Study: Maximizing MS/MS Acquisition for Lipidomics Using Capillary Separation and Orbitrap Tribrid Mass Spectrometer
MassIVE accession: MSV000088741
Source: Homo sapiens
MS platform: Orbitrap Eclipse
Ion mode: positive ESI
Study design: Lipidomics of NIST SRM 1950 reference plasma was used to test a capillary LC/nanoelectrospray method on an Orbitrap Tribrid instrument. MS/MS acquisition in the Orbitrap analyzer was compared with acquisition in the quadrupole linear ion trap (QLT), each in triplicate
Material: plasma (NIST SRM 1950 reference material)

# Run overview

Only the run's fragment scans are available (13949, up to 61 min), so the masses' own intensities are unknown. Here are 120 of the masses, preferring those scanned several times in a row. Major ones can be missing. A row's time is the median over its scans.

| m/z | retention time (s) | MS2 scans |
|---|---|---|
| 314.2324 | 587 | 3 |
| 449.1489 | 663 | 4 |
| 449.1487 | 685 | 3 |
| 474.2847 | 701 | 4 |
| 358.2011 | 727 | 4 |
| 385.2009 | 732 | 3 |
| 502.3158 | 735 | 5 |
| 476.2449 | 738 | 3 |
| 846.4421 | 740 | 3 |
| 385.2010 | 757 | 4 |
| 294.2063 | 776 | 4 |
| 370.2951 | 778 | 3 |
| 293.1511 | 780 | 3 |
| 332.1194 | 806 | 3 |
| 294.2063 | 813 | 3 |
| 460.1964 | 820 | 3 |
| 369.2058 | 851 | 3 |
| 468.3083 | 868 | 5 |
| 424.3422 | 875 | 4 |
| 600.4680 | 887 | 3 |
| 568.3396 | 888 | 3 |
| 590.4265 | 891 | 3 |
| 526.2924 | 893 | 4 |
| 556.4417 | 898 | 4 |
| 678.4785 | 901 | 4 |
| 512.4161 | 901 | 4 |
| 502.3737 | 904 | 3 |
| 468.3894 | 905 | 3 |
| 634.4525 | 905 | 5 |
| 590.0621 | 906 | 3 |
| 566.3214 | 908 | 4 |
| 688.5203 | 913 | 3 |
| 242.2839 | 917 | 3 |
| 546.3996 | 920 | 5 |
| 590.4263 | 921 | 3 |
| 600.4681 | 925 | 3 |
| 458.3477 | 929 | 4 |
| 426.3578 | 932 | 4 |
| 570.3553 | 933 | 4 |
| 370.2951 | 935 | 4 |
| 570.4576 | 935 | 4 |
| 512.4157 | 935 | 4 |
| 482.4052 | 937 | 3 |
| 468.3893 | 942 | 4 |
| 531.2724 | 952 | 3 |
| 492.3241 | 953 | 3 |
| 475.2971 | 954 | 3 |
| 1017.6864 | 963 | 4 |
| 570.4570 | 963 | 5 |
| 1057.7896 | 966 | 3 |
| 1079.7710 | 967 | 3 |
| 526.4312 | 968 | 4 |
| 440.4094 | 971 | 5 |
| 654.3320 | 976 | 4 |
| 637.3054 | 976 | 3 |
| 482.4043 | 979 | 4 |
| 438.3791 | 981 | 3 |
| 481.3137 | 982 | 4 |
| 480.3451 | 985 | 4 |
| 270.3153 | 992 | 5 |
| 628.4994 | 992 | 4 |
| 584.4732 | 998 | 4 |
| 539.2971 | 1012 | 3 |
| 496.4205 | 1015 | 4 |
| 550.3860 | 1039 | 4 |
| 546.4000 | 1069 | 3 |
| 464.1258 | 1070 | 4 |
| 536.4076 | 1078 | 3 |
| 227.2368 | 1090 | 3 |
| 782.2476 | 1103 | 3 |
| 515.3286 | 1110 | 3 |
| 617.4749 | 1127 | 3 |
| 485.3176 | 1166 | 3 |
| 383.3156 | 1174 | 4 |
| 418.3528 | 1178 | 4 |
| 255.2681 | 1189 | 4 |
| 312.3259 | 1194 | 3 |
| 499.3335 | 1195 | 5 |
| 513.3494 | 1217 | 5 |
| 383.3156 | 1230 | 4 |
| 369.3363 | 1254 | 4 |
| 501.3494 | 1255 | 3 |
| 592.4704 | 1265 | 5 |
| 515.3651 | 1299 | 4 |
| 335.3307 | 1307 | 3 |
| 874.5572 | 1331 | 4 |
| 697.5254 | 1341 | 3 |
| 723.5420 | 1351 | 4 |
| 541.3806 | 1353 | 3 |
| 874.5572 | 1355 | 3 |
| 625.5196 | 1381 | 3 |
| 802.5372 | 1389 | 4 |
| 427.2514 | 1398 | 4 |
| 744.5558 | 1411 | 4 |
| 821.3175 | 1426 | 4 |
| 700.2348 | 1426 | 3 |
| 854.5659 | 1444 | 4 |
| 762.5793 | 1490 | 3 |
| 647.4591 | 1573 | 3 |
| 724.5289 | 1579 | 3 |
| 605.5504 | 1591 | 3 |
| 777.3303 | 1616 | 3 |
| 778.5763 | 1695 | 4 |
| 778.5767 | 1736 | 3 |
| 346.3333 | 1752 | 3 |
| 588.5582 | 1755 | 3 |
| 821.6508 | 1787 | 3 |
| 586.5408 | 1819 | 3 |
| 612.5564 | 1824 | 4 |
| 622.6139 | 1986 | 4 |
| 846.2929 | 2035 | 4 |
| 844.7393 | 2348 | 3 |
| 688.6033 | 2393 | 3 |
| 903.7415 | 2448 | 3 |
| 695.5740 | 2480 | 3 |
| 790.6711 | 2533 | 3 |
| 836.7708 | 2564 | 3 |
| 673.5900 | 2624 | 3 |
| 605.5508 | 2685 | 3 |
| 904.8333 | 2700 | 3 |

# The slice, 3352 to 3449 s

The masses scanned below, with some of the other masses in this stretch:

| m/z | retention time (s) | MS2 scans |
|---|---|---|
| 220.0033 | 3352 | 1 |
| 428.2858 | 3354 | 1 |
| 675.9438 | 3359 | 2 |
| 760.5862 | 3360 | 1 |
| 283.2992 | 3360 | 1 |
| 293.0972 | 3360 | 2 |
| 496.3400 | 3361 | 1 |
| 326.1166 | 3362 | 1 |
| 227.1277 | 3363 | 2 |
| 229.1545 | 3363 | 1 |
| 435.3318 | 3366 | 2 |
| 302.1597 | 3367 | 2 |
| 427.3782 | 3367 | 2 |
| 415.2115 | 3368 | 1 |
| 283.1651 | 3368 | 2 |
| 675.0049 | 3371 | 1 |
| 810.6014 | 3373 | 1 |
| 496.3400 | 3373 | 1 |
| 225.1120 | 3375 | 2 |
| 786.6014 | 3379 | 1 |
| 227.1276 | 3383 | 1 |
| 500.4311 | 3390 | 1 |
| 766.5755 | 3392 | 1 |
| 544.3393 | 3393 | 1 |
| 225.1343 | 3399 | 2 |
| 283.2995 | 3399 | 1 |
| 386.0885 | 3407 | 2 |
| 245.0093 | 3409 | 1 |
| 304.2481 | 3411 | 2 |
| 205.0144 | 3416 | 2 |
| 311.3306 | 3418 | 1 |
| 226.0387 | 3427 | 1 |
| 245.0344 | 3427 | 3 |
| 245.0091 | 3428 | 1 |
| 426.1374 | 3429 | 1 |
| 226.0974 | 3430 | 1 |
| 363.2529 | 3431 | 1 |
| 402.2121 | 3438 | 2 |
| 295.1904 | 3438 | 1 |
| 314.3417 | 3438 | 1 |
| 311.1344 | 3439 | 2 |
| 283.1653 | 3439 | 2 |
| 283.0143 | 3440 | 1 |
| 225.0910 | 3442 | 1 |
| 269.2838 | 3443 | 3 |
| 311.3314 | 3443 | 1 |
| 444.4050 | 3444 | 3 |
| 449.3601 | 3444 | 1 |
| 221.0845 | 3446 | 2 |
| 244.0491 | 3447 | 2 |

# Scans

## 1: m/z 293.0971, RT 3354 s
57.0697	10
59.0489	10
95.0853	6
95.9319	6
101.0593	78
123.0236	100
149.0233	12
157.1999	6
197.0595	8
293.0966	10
C19H14FO2+; most likely C19H13FO2 as [M+H]+. No structure assigned. (p = 0.96). Class: Benzene and substituted derivatives.
Possible structures for C19H13FO2 [M+H]+ (probability): (2-fluorophenyl)-(4-phenoxyphenyl)methanone, O=C(c1ccc(Oc2ccccc2)cc1)c1ccccc1F 13% | (4-fluorophenyl)-(4-phenoxyphenyl)methanone, O=C(c1ccc(F)cc1)c1ccc(Oc2ccccc2)cc1 5% | not listed 82%

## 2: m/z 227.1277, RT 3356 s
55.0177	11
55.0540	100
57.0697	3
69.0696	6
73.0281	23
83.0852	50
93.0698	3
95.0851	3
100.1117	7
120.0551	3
C12H19O4+; most likely C12H18O4 as [M+H]+. No structure assigned. (p = 0.98).
Possible structures for C12H18O4 [M+H]+ (probability): 1,6-Bis(acryloyloxy)hexane, C=CC(=O)OCCCCCCOC(=O)C=C 48% | (3-methyl-5-prop-2-enoyloxypentyl) prop-2-enoate, C=CC(=O)OCCC(C)CCOC(=O)C=C 7% | 2-prop-2-enoyloxyhexyl prop-2-enoate, C=CC(=O)OCC(CCCC)OC(=O)C=C 4% | 5-prop-2-enoyloxyhexyl prop-2-enoate, C=CC(=O)OCCCCC(C)OC(=O)C=C 4% | not listed 37%

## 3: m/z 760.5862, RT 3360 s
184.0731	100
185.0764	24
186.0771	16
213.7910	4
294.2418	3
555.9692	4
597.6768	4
Level 3: PC 34:1 | C42H82NO8P | [M+H]+. Only the total of carbons and double bonds is known.

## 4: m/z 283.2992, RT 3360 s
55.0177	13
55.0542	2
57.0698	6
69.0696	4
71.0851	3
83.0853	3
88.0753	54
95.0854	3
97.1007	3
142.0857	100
By mass alone: 57.0698 C4H9+, 55.0177 C3H3O+.

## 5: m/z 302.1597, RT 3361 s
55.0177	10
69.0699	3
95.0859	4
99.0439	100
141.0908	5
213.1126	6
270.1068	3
C14H24NO6+; most likely C14H20O6 as [M+NH4]+. No structure assigned. (p = 0.97)

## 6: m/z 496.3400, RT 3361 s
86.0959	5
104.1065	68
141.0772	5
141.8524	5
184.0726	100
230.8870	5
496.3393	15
Lipid: LPC 16:0 (C24H50NO7P, [M+H]+). The spectrum gives chain length, not branching or attachment site.

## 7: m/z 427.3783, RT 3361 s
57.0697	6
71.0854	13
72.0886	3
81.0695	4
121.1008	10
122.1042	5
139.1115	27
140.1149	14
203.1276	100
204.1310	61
C26H51O4+; most likely C26H50O4 as [M+H]+. No structure assigned. (p = 0.99) Class: Fatty Acyls.

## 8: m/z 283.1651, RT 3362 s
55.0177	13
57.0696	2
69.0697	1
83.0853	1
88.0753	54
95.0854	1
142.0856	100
Best ion formula, uncertain: C14H23N2O4+. (p = 0.74)

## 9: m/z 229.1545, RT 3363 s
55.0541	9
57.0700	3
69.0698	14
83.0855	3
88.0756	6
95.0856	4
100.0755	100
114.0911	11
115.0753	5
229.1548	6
Best ion formula, uncertain: C11H21N2O3+. (p = 0.81)

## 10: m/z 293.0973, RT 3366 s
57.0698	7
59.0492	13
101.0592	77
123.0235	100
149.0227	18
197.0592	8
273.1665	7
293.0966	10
C19H14FO2+; most likely C19H13FO2 as [M+H]+. No structure assigned. (p = 0.96). Class: Benzene and substituted derivatives.
Possible structures for C19H13FO2 [M+H]+ (probability): (2-fluorophenyl)-(4-phenoxyphenyl)methanone, O=C(c1ccc(Oc2ccccc2)cc1)c1ccccc1F 13% | (4-fluorophenyl)-(4-phenoxyphenyl)methanone, O=C(c1ccc(F)cc1)c1ccc(Oc2ccccc2)cc1 5% | not listed 82%

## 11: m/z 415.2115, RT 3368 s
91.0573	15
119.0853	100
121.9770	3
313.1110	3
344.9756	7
The ion is C24H31O6+. (p = 0.92)

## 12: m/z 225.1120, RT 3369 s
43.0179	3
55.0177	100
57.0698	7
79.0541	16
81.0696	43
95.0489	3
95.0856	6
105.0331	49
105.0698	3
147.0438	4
The ion is C12H17O4+. (p = 0.99)

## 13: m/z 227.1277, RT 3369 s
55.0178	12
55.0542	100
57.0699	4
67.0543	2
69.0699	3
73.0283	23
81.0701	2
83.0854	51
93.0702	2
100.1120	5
C12H19O4+; most likely C12H18O4 as [M+H]+. No structure assigned. (p = 0.99).
Possible structures for C12H18O4 [M+H]+ (probability): 1,6-Bis(acryloyloxy)hexane, C=CC(=O)OCCCCCCOC(=O)C=C 49% | (3-methyl-5-prop-2-enoyloxypentyl) prop-2-enoate, C=CC(=O)OCCC(C)CCOC(=O)C=C 7% | 2-prop-2-enoyloxyhexyl prop-2-enoate, C=CC(=O)OCC(CCCC)OC(=O)C=C 4% | 5-prop-2-enoyloxyhexyl prop-2-enoate, C=CC(=O)OCCCCC(C)OC(=O)C=C 4% | not listed 36%

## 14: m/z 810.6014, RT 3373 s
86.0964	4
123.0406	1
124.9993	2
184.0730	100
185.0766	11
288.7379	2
Fragments are those of a phosphatidylcholine. Mass fits PC 38:4, C46H84NO8P, as [M+H]+. Sum composition; the individual chains are not resolved.

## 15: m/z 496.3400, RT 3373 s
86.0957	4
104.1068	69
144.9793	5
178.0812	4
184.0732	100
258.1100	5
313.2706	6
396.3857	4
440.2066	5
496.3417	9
LPC 16:0, C24H50NO7P, [M+H]+; lysophosphatidylcholine by its class-specific fragments.

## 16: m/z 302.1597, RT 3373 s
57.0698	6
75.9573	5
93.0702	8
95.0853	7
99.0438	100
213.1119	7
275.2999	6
The ion is C14H24NO6+. (p = 0.96)

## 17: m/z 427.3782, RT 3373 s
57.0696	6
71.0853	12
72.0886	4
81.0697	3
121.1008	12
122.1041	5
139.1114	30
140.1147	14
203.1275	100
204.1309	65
C26H51O4+; most likely C26H50O4 as [M+H]+. No structure assigned. (p = 0.99) Class: Fatty Acyls.

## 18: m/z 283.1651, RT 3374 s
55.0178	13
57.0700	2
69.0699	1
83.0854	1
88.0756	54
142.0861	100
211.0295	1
Best ion formula, uncertain: C14H23N2O4+. (p = 0.74)

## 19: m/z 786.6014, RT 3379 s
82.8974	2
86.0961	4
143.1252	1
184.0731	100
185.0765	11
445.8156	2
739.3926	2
phosphatidylcholine; PC 36:2; C44H84NO8P; [M+H]+. Only the total of carbons and double bonds is known.

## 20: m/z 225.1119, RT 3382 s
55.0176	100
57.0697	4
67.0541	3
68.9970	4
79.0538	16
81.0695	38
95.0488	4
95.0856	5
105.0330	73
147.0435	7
The ion is C12H17O4+. (p = 0.99)

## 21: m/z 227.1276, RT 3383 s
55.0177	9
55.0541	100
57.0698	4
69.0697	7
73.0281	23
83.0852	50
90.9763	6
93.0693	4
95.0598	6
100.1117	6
C12H19O4+; most likely C12H18O4 as [M+H]+. No structure assigned. (p = 0.97).
Possible structures for C12H18O4 [M+H]+ (probability): 1,6-Bis(acryloyloxy)hexane, C=CC(=O)OCCCCCCOC(=O)C=C 48% | (3-methyl-5-prop-2-enoyloxypentyl) prop-2-enoate, C=CC(=O)OCCC(C)CCOC(=O)C=C 7% | 2-prop-2-enoyloxyhexyl prop-2-enoate, C=CC(=O)OCC(CCCC)OC(=O)C=C 4% | 5-prop-2-enoyloxyhexyl prop-2-enoate, C=CC(=O)OCCCCC(C)OC(=O)C=C 4% | not listed 37%

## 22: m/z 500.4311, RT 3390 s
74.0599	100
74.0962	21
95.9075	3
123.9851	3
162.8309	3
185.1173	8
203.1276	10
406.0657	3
Precursor ion composition C29H58NO5+; no structure assigned.

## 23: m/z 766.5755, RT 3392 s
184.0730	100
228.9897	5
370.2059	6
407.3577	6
The ion is C44H81NO7P+. (p = 0.91) Class: Glycerophospholipids.

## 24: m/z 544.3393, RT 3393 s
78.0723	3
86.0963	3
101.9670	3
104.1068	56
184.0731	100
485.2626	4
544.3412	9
[M+H]+ of LPC 20:4, C28H50NO7P. (p = 0.90)

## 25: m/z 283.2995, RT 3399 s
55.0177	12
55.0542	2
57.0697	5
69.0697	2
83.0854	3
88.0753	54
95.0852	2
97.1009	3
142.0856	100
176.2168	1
By mass alone: 57.0697 C4H9+, 55.0177 C3H3O+.

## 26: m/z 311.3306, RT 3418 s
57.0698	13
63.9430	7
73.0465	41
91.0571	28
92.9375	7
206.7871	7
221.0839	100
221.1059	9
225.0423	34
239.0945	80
Likely siloxane background ion. (p = 0.95)

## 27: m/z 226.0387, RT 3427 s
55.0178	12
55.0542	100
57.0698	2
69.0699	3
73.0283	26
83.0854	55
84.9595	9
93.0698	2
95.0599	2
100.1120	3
Formula candidates: C6H12NO6S+ 0.13. By mass alone: 73.0283 C3H5O2+, 55.0542 C4H7+, 55.0178 C3H3O+.

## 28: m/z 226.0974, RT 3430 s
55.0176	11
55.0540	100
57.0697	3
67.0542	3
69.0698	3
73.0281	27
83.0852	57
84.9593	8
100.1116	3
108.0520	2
By mass alone: 83.0852 C6H11+, 55.0540 C4H7+, 55.0176 C3H3O+.

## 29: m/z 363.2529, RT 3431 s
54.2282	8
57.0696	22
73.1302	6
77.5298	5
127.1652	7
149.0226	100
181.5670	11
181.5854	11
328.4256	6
Tentatively Diheptyl phthalate, CCCCCCCOC(=O)c1ccccc1C(=O)OCCCCCCC or a related isomer (C22H34O4, [M+H]+). (p = 0.52). Class: Benzene and substituted derivatives.
Possible structures for C22H34O4 [M+H]+ (probability): Diheptyl phthalate, CCCCCCCOC(=O)c1ccccc1C(=O)OCCCCCCC 38% | Diisoheptyl phthalate, CC(C)CCCCOC(=O)c1ccccc1C(=O)OCCCCC(C)C 21% | 2-(12-methyltridecoxycarbonyl)benzoic acid, CC(C)CCCCCCCCCCCOC(=O)c1ccccc1C(=O)O 4% | not listed 37%

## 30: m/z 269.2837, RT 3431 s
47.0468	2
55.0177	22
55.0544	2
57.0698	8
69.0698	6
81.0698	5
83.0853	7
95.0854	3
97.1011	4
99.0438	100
Best ion formula, uncertain: C18H37O+. Much of the strong signal is not assigned to this ion.

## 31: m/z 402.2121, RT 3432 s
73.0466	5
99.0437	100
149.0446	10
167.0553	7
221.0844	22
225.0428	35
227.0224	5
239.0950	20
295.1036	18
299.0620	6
Likely siloxane background ion. (p = 0.95)

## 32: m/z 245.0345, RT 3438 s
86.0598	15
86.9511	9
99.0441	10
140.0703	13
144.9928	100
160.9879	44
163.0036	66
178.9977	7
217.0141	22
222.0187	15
By mass alone: 86.0598 C4H8NO+.

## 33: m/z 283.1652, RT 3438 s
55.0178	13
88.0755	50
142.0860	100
Best ion formula, uncertain: C14H23N2O4+. (p = 0.74)

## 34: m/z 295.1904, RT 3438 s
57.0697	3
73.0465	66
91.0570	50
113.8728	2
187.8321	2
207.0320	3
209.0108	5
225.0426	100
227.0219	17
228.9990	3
Likely siloxane background ion. (p = 0.95)

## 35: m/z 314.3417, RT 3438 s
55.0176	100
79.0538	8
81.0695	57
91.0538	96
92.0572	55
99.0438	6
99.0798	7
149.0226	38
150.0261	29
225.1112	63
By mass alone: 99.0798 C6H11O+, 91.0538 C7H7+, 81.0695 C6H9+, 79.0538 C6H7+, 55.0176 C3H3O+. Often a marker: 91.0538 (benzyl or tropylium); isomers are possible.

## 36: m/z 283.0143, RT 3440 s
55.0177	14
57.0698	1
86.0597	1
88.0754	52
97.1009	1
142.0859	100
By mass alone: 55.0177 C3H3O+.

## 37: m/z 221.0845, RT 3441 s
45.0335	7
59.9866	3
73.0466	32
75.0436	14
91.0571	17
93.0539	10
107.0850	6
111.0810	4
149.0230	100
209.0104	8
By mass alone: 107.0850 C8H11+, 93.0539 C3H9O3+, 75.0436 C3H7O2+, 45.0335 C2H5O+.

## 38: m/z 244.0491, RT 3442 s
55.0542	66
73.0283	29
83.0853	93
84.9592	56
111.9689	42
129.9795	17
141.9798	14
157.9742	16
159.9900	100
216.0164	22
Precursor loses C2H4 to 216.0164. By mass alone: 83.0853 C6H11+, 73.0283 C3H5O2+, 55.0542 C4H7+.

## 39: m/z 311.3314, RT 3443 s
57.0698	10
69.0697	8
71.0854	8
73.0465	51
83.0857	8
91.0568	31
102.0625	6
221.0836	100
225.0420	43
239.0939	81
Likely siloxane background ion. (p = 0.95)

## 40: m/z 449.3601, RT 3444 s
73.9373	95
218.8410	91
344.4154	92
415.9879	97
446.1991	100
The ion is C26H50NaO4+. Another ion of the same compound would help confirm this. Much of the strong signal is not assigned to this ion.

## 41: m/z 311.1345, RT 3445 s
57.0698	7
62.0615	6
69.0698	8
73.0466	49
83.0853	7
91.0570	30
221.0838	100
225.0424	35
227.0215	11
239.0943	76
Likely siloxane background ion. (p = 0.95)

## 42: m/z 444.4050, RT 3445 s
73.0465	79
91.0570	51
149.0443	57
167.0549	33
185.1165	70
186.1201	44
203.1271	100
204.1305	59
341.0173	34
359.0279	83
C26H54NO4+; most likely C26H50O4 as [M+NH4]+. No structure assigned. Much of the strong signal is not assigned to this ion.

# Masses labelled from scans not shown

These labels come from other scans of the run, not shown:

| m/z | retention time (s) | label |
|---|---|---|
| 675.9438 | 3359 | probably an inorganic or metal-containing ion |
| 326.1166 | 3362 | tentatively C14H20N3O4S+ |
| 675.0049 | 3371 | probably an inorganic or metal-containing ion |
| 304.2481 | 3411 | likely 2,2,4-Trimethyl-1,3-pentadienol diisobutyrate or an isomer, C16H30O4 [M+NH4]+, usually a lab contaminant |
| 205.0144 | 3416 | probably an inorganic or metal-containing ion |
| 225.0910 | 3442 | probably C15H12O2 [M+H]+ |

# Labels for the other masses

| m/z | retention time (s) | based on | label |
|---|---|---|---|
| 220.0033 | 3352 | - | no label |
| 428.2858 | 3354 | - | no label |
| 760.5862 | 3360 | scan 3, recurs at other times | PC 34:1, C42H82NO8P [M+H]+ (perhaps background, or a peak's tail) |
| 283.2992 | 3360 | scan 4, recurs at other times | no label (perhaps background, or a peak's tail) |
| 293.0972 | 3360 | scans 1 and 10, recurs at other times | probably C19H13FO2 [M+H]+ (perhaps background, or a peak's tail) |
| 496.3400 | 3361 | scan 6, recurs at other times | LPC 16:0, C24H50NO7P [M+H]+ (perhaps background, or a peak's tail) |
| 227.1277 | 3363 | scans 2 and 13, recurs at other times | probably C12H18O4 [M+H]+ (perhaps background, or a peak's tail) |
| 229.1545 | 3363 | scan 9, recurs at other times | tentatively C11H21N2O3+ (perhaps background, or a peak's tail) |
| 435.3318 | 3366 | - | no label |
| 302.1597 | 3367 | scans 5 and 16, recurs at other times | probably C14H20O6 [M+NH4]+ (perhaps background, or a peak's tail) |
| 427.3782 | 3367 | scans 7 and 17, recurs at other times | probably C26H50O4 [M+H]+ (perhaps background, or a peak's tail) |
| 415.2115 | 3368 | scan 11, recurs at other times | C24H31O6+ (perhaps background, or a peak's tail) |
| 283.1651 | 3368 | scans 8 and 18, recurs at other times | tentatively C14H23N2O4+ (perhaps background, or a peak's tail) |
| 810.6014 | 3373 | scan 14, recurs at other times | PC 38:4, C46H84NO8P [M+H]+ (perhaps background, or a peak's tail) |
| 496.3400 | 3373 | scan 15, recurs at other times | LPC 16:0, C24H50NO7P [M+H]+ (perhaps background, or a peak's tail) |
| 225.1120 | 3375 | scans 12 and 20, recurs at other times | C12H17O4+ (perhaps background, or a peak's tail) |
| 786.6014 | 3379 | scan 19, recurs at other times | PC 36:2, C44H84NO8P [M+H]+ (perhaps background, or a peak's tail) |
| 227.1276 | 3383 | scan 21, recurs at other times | probably C12H18O4 [M+H]+ (perhaps background, or a peak's tail) |
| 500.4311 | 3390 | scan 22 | C29H58NO5+ |
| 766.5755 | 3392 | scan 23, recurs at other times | C44H81NO7P+ (perhaps background, or a peak's tail) |
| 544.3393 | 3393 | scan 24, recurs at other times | LPC 20:4, C28H50NO7P [M+H]+ (perhaps background, or a peak's tail) |
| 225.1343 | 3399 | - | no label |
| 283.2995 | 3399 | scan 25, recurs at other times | no label (perhaps background, or a peak's tail) |
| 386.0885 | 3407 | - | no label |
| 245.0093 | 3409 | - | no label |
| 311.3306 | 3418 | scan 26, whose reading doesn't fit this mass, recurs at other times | no label (perhaps background, or a peak's tail) |
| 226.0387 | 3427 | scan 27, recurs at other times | no label (perhaps background, or a peak's tail) |
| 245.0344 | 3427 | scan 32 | no label |
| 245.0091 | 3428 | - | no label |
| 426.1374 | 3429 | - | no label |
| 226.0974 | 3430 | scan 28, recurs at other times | no label (perhaps background, or a peak's tail) |
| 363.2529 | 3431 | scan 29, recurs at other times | tentatively Diheptyl phthalate or an isomer, C22H34O4 [M+H]+, usually a lab contaminant (perhaps background, or a peak's tail) |
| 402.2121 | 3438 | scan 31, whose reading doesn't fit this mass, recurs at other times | no label (perhaps background, or a peak's tail) |
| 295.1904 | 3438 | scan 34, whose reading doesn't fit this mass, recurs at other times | no label (perhaps background, or a peak's tail) |
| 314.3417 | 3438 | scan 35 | no label |
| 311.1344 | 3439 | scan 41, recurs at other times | probably a siloxane background ion (perhaps background, or a peak's tail) |
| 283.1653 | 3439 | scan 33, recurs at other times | tentatively C14H23N2O4+ (perhaps background, or a peak's tail) |
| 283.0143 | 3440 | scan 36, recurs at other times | no label (perhaps background, or a peak's tail) |
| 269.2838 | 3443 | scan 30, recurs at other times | tentatively C18H37O+ (the spectrum may be mixed) (perhaps background, or a peak's tail) |
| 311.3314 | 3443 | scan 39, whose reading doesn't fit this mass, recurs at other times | no label (perhaps background, or a peak's tail) |
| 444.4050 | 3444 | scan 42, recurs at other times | probably C26H50O4 [M+NH4]+ (the spectrum may be mixed) (perhaps background, or a peak's tail) |
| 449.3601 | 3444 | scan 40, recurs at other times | probably C26H50NaO4+ (the spectrum may be mixed) (perhaps background, or a peak's tail) |
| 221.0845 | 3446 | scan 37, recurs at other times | no label (perhaps background, or a peak's tail) |
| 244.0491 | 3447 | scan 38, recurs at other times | no label (perhaps background, or a peak's tail) |